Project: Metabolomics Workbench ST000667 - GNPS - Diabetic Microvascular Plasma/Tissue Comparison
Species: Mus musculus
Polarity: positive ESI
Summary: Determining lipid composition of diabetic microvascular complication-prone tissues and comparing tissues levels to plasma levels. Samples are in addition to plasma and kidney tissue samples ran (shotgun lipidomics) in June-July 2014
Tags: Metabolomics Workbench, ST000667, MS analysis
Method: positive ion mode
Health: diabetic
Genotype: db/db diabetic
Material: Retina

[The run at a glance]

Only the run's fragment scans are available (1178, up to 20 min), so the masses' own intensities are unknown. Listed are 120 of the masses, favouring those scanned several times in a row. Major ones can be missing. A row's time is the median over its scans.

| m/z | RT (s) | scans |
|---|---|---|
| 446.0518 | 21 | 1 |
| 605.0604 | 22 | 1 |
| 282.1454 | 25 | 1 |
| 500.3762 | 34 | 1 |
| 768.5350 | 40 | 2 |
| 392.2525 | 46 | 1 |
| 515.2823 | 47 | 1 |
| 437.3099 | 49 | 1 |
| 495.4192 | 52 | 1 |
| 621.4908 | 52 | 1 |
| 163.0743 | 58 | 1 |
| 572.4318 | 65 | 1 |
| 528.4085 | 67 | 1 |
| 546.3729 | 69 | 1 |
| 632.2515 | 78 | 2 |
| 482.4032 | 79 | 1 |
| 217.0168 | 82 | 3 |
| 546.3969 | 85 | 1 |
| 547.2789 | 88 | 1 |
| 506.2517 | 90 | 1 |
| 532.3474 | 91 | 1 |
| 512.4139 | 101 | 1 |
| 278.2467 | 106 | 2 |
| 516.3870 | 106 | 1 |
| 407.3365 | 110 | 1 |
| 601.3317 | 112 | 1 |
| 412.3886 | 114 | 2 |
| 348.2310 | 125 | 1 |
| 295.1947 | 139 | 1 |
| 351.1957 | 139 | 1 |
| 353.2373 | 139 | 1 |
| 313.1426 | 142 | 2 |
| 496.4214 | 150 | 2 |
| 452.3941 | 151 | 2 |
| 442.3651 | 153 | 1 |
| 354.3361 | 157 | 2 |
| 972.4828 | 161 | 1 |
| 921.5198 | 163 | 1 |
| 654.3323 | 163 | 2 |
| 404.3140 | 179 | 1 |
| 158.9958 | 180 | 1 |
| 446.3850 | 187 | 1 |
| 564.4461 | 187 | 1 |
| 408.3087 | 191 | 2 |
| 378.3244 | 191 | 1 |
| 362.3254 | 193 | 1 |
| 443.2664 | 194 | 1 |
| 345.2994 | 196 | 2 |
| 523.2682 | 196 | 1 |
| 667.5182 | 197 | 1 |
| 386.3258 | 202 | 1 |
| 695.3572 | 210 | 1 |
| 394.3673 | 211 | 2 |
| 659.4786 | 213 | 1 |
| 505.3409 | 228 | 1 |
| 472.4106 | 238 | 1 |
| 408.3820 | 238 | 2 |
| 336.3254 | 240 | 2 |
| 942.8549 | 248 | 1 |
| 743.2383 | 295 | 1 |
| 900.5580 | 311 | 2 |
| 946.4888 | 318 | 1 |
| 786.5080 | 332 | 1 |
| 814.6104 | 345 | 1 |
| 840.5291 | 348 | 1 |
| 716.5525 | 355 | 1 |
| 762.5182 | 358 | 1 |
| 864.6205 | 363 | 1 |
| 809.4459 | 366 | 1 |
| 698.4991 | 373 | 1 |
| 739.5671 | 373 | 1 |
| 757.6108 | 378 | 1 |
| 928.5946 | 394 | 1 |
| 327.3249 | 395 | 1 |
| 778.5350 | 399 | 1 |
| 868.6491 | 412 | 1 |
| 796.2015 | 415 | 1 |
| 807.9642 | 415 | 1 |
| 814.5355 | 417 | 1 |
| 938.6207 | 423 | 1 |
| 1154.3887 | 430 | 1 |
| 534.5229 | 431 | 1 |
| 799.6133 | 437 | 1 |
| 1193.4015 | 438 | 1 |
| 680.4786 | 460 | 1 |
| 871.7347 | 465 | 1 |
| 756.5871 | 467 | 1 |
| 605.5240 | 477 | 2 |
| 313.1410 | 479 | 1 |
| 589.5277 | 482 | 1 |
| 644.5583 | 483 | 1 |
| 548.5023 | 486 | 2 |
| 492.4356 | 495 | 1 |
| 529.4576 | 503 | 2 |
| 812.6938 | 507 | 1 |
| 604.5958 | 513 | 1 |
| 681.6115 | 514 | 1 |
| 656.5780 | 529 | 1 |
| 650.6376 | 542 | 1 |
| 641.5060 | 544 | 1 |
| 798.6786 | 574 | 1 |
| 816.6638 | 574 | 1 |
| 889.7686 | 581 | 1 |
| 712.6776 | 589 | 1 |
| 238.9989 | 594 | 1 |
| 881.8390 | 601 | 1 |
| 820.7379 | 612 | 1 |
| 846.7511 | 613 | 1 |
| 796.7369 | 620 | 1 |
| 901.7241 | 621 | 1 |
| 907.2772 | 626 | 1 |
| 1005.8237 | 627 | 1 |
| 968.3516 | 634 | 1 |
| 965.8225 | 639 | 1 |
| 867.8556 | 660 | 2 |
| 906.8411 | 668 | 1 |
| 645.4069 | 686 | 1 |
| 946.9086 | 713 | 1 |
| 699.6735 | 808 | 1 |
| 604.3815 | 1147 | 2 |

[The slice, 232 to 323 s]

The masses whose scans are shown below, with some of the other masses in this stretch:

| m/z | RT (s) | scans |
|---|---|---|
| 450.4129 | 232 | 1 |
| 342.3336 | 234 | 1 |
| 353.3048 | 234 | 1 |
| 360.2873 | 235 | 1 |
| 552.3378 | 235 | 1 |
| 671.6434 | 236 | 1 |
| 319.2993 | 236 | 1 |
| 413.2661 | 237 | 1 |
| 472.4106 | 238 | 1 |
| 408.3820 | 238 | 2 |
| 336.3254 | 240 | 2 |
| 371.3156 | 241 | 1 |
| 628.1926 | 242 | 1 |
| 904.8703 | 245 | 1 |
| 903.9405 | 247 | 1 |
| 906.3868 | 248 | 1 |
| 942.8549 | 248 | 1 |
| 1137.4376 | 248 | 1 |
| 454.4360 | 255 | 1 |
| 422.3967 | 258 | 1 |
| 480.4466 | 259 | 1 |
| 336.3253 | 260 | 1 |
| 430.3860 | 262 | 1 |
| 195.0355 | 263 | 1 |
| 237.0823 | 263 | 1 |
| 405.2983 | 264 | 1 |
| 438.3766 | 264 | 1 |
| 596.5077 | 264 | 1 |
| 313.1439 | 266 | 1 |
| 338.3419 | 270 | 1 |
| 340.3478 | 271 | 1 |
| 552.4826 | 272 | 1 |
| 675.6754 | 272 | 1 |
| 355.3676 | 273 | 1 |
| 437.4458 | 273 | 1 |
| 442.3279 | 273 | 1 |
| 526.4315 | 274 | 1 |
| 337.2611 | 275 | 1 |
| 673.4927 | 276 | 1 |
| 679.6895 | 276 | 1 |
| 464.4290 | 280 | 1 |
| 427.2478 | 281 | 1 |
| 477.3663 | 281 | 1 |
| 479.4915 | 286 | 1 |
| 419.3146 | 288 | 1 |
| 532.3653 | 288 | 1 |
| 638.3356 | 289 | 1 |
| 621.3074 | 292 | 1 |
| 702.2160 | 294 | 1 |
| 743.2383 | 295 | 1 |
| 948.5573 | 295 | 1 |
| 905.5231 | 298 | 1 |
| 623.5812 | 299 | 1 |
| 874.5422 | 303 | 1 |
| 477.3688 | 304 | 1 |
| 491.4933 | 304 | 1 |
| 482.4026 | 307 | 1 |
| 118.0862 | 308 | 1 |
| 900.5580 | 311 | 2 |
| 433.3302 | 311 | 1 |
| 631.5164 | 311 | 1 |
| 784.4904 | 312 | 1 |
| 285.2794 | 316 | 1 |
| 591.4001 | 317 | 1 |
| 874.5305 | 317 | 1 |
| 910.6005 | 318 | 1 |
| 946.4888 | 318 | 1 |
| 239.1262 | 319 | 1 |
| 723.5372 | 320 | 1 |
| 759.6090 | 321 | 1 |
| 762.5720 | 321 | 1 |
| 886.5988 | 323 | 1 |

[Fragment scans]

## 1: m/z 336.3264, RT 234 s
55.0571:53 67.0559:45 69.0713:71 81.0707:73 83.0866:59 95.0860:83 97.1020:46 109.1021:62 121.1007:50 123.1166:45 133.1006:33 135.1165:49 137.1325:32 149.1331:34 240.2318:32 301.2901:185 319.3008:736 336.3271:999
The ion is C22H42NO+.
Fragment ions: 81.0707 C6H9+; 83.0866 C6H11+; 95.0860 C7H11+; 97.1020 C7H13+; 109.1021 C8H13+; 121.1007 C9H13+; 123.1166 C9H15+; 133.1006 C10H13+; 135.1165 C10H15+; 137.1325 C10H17+; 149.1331 C11H17+; 240.2318 C15H30NO+ (C7H12 lost); 301.2901 C22H37+ (H2O + NH3 lost); 319.3008 C22H39O+ (NH3 lost); 336.3271 C22H42NO+ (precursor)

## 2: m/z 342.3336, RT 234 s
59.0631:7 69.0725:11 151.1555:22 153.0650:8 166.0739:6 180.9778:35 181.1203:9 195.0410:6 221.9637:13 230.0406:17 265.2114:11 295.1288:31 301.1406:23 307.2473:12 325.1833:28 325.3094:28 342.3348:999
Best ion formula, uncertain: C21H44NO2+. A better scan would help confirm this.

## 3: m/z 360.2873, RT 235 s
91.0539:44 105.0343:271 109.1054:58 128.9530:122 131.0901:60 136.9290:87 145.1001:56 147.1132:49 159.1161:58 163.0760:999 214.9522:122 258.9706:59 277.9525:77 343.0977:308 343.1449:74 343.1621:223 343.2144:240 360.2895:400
Best ion formula, uncertain: C23H38NO2+. A better scan would help confirm this.
Fragment ions: 91.0539 C7H7+; 105.0343 C7H5O+; 159.1161 C12H15+; 163.0760 C10H11O2+; 360.2895 C23H38NO2+ (precursor)

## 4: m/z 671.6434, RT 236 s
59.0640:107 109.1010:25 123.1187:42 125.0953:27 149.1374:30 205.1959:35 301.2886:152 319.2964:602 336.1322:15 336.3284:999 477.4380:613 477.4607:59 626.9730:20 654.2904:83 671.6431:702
Best ion formula, uncertain: C44H83N2O2+. Another ion of the same compound would help confirm this.

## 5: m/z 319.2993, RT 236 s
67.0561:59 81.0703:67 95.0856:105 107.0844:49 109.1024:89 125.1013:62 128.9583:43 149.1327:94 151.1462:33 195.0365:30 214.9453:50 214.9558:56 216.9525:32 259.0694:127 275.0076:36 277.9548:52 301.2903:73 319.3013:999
The ion is C22H39O+.

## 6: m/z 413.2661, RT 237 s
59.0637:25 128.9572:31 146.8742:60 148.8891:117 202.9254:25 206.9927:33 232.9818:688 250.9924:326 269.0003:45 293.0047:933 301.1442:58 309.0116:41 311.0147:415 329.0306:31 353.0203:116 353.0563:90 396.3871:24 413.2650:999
Best ion formula, uncertain: C24H38NaO4+. Some main peaks are unassigned, so the spectrum may be mixed.

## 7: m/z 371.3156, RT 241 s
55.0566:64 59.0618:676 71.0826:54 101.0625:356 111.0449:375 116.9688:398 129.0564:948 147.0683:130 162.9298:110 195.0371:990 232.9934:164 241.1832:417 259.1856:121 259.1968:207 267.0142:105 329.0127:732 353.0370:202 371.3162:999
Best ion formula, uncertain: C22H43O4+. A better scan would help confirm this. Some main peaks are unassigned, so the spectrum may be mixed.

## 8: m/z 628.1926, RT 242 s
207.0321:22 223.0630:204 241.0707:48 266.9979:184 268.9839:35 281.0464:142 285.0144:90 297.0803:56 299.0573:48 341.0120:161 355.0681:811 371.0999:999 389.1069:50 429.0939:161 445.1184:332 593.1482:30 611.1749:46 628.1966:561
Likely siloxane background ion.

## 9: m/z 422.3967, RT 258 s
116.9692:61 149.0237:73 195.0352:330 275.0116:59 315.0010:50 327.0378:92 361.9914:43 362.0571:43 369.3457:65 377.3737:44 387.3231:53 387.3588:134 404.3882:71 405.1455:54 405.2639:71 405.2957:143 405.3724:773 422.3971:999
Losses from the precursor: NH3 to 405.3724. No confident formula. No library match.

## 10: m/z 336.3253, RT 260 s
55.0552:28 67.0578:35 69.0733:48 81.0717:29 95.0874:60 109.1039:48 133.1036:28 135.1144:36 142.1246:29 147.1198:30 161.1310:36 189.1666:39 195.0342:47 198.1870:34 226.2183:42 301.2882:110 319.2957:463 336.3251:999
Best ion formula, uncertain: C22H42NO+.

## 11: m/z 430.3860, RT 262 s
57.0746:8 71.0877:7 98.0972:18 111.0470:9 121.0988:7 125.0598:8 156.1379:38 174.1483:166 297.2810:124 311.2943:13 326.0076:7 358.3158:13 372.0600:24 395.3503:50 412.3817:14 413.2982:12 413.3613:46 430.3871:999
Ion C25H52NO4+, likely [M+H]+ of C25H51NO4; structure open. Likely class: Fatty Acyls.
Chance of each structure for C25H51NO4 [M+H]+: CCCCCCCCCCCCCCCC(=O)OC(C)CN(CC(C)O)CC(C)O (in silico) (0.17); not listed (0.83)
Fragment ions: 98.0972 C6H12N+; 125.0598 C7H9O2+; 156.1379 C9H18NO+; 174.1483 C9H20NO2+; 297.2810 C19H37O2+; 311.2943 C20H39O2+; 395.3503 C25H47O3+ (H2O + NH3 lost); 413.3613 C25H49O4+ (NH3 lost); 430.3871 C25H52NO4+ (precursor)

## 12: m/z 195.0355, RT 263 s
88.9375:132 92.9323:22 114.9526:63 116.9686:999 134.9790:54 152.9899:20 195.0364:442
Likely inorganic or metal-containing ion.

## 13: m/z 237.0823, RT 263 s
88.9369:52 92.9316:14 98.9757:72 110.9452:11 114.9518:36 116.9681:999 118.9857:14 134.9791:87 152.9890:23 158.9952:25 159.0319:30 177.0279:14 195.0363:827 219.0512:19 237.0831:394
Likely inorganic or metal-containing ion.

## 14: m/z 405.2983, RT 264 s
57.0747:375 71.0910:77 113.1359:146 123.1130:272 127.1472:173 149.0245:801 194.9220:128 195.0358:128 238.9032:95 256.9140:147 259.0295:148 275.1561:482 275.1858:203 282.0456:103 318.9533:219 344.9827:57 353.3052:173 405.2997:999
Best ion formula, uncertain: C25H41O4+. A better scan would help confirm this.

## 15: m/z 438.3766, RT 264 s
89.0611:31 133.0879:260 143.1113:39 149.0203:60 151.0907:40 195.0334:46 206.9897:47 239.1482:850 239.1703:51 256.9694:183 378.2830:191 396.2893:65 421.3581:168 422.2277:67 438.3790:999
The ion is C23H52NO6+. Likely class: Organooxygen compounds.
Fragment ions: 239.1482 C10H23O6+; 438.3790 C23H52NO6+ (precursor)

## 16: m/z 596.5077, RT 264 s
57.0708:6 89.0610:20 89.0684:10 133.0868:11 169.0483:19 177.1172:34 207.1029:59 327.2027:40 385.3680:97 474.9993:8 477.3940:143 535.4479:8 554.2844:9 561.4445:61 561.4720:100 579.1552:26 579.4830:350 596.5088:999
Tentatively CCCCCCCCCCCCCCCCCCOCCOCCOCCOCCOCCOCCOCCO or a related isomer (C32H66O8, [M+NH4]+).
Fragment ions: 207.1029 C12H15O3+; 327.2027 C14H31O8+; 561.4720 C32H65O7+ (H2O + NH3 lost); 579.4830 C32H67O8+ (NH3 lost); 596.5088 C32H70NO8+ (precursor)

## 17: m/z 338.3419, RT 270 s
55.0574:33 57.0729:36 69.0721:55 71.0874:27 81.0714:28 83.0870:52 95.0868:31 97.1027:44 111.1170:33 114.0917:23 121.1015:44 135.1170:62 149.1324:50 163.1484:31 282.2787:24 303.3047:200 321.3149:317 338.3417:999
The ion is C22H44NO+. Likely class: Fatty Acyls.
Fragment ions: 111.1170 C8H15+; 114.0917 C6H12NO+; 121.1015 C9H13+; 135.1170 C10H15+; 149.1324 C11H17+; 163.1484 C12H19+; 282.2787 C18H36NO+ (C4H8 lost); 303.3047 C22H39+ (H2O + NH3 lost); 321.3149 C22H41O+ (NH3 lost); 338.3417 C22H44NO+ (precursor)

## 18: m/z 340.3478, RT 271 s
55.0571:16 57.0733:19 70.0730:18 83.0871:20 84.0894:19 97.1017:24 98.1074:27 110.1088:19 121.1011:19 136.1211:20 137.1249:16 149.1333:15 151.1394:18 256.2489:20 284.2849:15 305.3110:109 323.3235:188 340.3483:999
Losses from the precursor: NH3 to 323.3235, H2O + NH3 to 305.3110. Low-mass fragments fit 121.1011 C9H13+, 97.1017 C7H13+. No confident formula. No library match.

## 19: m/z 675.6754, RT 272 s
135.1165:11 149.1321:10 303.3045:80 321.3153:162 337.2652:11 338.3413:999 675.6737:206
The ion is C44H87N2O2+. Likely class: Fatty Acyls.
Fragment ions: 303.3045 C22H39+; 321.3153 C22H41O+; 338.3413 C22H44NO+; 675.6737 C44H87N2O2+ (precursor)

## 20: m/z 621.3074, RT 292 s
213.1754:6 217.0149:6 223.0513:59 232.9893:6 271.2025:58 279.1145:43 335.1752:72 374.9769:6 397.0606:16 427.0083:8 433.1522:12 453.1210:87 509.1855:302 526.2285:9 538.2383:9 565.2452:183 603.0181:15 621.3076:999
Ion C33H51O7P2+, likely [M+H]+ of C33H50O7P2; structure open. Likely class: Benzene and substituted derivatives.
Fragment ions: 223.0513 C11H12O3P+; 279.1145 C15H20O3P+; 335.1752 C12H33O6P2+; 397.0606 C17H19O7P2+; 433.1522 C19H31O7P2+; 453.1210 C21H27O7P2+; 509.1855 C25H35O7P2+; 565.2452 C29H43O7P2+ (C4H8 lost); 621.3076 C33H51O7P2+ (precursor)

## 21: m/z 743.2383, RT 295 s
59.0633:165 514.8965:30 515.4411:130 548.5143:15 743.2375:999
Best ion formula, uncertain: C33H43O19+.

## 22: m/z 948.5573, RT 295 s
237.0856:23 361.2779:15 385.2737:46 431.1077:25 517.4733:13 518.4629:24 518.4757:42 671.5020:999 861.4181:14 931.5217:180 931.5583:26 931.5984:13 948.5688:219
phosphatidylinositol; PI 42:10; C51H79O13P; [M+NH4]+. Only the total of carbons and double bonds is known.

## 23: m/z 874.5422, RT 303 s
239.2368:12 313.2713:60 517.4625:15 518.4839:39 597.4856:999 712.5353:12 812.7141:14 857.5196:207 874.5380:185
PI 36:5, C45H77O13P, [M+NH4]+; phosphatidylinositol by its class-specific fragments. Only the total of carbons and double bonds is known.
Fragment ions: 857.5196 C45H78O13P+ (NH3 lost); 874.5380 C45H81NO13P+ (precursor)

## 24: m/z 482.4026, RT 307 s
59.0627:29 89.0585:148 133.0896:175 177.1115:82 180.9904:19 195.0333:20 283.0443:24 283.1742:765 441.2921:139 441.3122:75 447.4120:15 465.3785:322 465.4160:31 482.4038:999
The ion is C25H56NO7+. Likely class: Organooxygen compounds.
Fragment ions: 283.1742 C12H27O7+; 465.3785 C25H53O7+ (NH3 lost); 482.4038 C25H56NO7+ (precursor)

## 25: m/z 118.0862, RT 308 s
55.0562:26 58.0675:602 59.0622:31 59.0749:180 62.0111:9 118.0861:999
The ion is C5H12NO2+.

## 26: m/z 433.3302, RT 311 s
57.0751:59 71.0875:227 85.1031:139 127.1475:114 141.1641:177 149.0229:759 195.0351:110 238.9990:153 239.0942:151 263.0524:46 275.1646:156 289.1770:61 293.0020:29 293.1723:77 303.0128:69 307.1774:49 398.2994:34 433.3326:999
Ion C27H45O4+, likely [M+H]+ of C27H44O4; structure open. Likely class: Benzene and substituted derivatives.
Chance of each structure for C27H44O4 [M+H]+: 2-O-decyl 1-O-nonyl benzene-1,2-dicarboxylate, CCCCCCCCCCOC(=O)c1ccccc1C(=O)OCCCCCCCCC (0.11); not listed (0.89)
Fragment ions: 127.1475 C9H19+; 141.1641 C10H21+; 149.0229 C8H5O3+; 275.1646 C17H23O3+; 433.3326 C27H45O4+ (precursor)

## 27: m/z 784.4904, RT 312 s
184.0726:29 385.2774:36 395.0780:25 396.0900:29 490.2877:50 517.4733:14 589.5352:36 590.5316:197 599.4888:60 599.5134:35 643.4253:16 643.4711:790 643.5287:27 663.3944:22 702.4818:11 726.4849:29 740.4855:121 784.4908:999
PE 40:10, C45H70NO8P, [M+H]+; phosphatidylethanolamine by its class-specific fragments. Only the total of carbons and double bonds is known.
Fragment ions: 589.5352 C42H69O+; 590.5316 C41H68NO+; 784.4908 C45H71NO8P+ (precursor)

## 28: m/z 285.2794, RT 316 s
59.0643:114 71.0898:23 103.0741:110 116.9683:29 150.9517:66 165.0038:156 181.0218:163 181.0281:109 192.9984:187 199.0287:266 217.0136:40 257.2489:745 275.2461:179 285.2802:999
Best ion formula, uncertain: C18H37O2+. A better scan would help confirm this.

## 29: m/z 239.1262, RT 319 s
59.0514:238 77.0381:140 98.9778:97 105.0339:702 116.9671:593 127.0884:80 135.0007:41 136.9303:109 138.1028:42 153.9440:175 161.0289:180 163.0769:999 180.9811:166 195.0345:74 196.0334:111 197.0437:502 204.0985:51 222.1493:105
Ion C13H19O4+, likely [M+H]+ of C13H18O4; structure open.

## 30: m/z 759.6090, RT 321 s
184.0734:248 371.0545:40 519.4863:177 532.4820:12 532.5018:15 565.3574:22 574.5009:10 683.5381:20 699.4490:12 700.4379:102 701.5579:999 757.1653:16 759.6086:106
Formula candidates: C42H83N2O9+, score 0.08. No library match.

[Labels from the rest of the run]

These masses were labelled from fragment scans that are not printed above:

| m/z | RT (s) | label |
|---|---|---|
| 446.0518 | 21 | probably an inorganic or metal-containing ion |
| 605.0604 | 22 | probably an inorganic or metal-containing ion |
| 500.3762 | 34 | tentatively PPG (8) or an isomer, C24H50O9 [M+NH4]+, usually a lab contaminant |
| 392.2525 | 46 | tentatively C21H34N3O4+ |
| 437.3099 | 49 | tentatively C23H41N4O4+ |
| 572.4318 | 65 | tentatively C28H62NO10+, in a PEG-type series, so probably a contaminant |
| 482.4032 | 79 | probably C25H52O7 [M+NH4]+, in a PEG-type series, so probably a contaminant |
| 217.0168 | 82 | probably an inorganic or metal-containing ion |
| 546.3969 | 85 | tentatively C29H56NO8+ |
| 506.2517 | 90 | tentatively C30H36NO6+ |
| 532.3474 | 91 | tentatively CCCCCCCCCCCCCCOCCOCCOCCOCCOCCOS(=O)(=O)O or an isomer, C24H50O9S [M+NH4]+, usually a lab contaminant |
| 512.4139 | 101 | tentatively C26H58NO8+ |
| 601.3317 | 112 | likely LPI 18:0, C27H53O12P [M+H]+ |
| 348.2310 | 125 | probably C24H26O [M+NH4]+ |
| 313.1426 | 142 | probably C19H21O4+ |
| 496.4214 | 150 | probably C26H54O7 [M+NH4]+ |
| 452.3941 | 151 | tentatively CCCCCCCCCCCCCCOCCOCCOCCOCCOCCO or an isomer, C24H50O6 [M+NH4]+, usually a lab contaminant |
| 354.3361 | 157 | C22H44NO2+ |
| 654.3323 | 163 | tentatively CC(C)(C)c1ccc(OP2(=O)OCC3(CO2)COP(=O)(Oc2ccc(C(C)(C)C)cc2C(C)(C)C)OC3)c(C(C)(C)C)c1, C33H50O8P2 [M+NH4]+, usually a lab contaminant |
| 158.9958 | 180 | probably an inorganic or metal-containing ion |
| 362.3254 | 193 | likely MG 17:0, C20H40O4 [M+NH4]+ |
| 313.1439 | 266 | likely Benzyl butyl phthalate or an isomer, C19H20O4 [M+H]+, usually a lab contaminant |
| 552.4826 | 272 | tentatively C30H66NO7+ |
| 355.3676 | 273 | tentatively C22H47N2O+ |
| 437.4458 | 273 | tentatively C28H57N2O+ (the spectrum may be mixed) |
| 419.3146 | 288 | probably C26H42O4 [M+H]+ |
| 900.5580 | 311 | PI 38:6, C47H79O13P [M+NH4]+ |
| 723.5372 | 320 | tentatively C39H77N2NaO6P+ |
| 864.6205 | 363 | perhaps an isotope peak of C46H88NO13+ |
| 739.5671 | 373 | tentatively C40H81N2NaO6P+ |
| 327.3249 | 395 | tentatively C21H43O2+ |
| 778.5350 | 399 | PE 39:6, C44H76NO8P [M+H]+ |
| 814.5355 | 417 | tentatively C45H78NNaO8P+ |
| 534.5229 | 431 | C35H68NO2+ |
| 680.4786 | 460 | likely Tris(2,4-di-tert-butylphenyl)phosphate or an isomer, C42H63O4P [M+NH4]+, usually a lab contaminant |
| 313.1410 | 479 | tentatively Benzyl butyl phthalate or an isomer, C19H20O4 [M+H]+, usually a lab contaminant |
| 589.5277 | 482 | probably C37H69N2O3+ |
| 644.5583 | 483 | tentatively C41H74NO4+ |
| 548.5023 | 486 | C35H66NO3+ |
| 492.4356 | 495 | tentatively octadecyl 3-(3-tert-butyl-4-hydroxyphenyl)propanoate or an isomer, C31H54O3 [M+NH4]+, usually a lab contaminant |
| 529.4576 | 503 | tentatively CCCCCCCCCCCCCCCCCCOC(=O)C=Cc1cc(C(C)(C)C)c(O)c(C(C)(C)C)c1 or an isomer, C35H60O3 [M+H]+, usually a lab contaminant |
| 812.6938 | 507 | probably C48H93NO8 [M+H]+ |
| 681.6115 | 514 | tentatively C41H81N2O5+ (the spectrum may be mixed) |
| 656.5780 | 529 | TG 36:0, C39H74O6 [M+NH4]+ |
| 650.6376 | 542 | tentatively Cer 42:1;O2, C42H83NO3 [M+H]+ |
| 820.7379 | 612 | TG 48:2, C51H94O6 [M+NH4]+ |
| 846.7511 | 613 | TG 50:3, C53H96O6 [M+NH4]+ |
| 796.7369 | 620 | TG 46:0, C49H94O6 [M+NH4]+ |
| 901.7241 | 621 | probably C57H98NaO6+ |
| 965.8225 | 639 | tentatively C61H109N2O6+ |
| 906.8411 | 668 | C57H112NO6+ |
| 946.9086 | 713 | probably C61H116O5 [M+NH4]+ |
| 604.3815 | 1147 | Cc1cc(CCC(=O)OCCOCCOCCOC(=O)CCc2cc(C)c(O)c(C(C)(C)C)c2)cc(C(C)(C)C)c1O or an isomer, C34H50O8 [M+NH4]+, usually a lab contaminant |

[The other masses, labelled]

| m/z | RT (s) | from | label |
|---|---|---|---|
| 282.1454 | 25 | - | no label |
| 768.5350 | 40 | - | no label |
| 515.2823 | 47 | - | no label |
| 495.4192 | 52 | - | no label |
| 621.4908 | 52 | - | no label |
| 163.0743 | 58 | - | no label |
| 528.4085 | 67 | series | probably an ethoxylated polymer, in a series 44.026 Da apart in neutral mass |
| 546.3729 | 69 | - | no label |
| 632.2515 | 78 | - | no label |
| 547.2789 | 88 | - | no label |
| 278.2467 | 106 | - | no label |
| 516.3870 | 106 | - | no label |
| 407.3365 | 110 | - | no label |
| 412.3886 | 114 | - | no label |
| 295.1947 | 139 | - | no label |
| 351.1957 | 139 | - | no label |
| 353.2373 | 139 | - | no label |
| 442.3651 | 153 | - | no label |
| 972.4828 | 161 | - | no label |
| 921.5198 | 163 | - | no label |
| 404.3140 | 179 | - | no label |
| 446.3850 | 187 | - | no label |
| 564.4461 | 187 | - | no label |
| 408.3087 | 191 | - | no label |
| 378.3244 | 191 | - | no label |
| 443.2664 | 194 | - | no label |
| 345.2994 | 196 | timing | probably [M+H]+ of the molecule that gives 362.3254 (likely MG 17:0) |
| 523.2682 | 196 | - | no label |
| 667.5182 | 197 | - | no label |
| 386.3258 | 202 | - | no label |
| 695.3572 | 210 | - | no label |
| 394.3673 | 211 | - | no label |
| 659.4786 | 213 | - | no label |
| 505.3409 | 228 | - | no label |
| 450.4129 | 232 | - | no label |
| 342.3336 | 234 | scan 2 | tentatively C21H44NO2+ |
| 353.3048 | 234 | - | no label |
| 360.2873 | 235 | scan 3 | tentatively C23H38NO2+ |
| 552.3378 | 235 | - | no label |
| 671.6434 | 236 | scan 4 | tentatively C44H83N2O2+ |
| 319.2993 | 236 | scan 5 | probably C22H39O+ |
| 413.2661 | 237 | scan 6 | tentatively C24H38NaO4+ (the spectrum may be mixed) |
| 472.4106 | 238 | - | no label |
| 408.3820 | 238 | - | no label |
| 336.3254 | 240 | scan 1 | C22H42NO+ |
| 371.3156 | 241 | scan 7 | tentatively C22H43O4+ (the spectrum may be mixed) |
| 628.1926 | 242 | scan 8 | probably a siloxane background ion |
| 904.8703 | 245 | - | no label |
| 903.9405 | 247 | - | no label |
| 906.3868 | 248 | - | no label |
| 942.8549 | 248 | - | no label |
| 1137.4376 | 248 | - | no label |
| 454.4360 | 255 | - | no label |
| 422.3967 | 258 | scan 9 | no label |
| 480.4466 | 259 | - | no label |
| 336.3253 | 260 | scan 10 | tentatively C22H42NO+ |
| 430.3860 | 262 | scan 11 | probably C25H51NO4 [M+H]+ |
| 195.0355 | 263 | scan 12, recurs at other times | probably an inorganic or metal-containing ion (perhaps background, or a peak's tail) |
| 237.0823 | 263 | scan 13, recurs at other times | probably an inorganic or metal-containing ion (perhaps background, or a peak's tail) |
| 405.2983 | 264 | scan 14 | tentatively C25H41O4+ |
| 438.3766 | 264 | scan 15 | C23H52NO6+ |
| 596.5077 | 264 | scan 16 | tentatively CCCCCCCCCCCCCCCCCCOCCOCCOCCOCCOCCOCCOCCO or an isomer, C32H66O8 [M+NH4]+, usually a lab contaminant |
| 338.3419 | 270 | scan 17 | C22H44NO+ |
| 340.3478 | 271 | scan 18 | no label |
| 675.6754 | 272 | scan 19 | C44H87N2O2+ |
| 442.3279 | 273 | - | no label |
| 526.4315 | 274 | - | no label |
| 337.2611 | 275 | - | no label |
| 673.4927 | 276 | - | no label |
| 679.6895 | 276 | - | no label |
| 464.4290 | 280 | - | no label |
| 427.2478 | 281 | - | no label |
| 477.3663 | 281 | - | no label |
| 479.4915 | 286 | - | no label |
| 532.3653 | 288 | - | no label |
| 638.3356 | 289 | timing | probably [M+NH4]+ of the molecule that gives 621.3074 (C33H50O7P2) |
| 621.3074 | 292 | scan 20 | probably C33H50O7P2 [M+H]+ |
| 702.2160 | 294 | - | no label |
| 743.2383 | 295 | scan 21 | tentatively C33H43O19+ |
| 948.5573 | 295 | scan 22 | PI 42:10, C51H79O13P [M+NH4]+ |
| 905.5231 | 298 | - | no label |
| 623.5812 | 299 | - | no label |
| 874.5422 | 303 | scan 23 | PI 36:5, C45H77O13P [M+NH4]+ |
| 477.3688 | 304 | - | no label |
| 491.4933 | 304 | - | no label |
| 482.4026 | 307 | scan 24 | C25H56NO7+ |
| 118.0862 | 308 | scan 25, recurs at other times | probably C5H12NO2+ (perhaps background, or a peak's tail) |
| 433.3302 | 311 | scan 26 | probably C27H44O4 [M+H]+ |
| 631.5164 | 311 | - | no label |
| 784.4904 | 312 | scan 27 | PE 40:10, C45H70NO8P [M+H]+ |
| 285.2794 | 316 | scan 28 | tentatively C18H37O2+ |
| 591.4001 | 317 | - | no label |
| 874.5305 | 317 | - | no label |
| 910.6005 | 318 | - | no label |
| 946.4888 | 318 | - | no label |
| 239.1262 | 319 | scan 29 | probably C13H18O4 [M+H]+ |
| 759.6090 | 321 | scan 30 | no label |
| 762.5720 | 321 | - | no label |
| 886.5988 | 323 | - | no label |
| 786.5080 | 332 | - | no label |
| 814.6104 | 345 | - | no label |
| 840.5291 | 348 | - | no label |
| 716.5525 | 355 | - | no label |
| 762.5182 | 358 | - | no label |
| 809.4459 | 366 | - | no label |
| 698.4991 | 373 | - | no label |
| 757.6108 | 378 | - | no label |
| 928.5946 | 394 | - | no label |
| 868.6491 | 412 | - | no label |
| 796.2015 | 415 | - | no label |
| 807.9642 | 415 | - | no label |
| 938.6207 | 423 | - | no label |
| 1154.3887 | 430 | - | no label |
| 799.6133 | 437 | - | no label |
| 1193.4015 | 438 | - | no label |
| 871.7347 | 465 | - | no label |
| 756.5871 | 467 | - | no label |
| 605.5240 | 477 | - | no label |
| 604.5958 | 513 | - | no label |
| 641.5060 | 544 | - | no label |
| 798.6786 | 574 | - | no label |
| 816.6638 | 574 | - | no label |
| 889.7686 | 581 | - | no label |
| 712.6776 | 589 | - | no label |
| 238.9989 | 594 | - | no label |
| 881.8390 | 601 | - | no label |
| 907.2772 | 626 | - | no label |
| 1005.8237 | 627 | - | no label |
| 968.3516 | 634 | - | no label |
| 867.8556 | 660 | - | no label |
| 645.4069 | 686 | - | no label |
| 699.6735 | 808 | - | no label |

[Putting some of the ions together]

- At 193 s, 2 masses probably come from one molecule, likely MG 17:0 (C20H40O4): 362.3254 [M+NH4]+ and 345.2994 [M+H]+.
- At 292 s, 2 masses probably come from one molecule, C33H50O7P2: 621.3074 [M+H]+ and 638.3356 [M+NH4]+.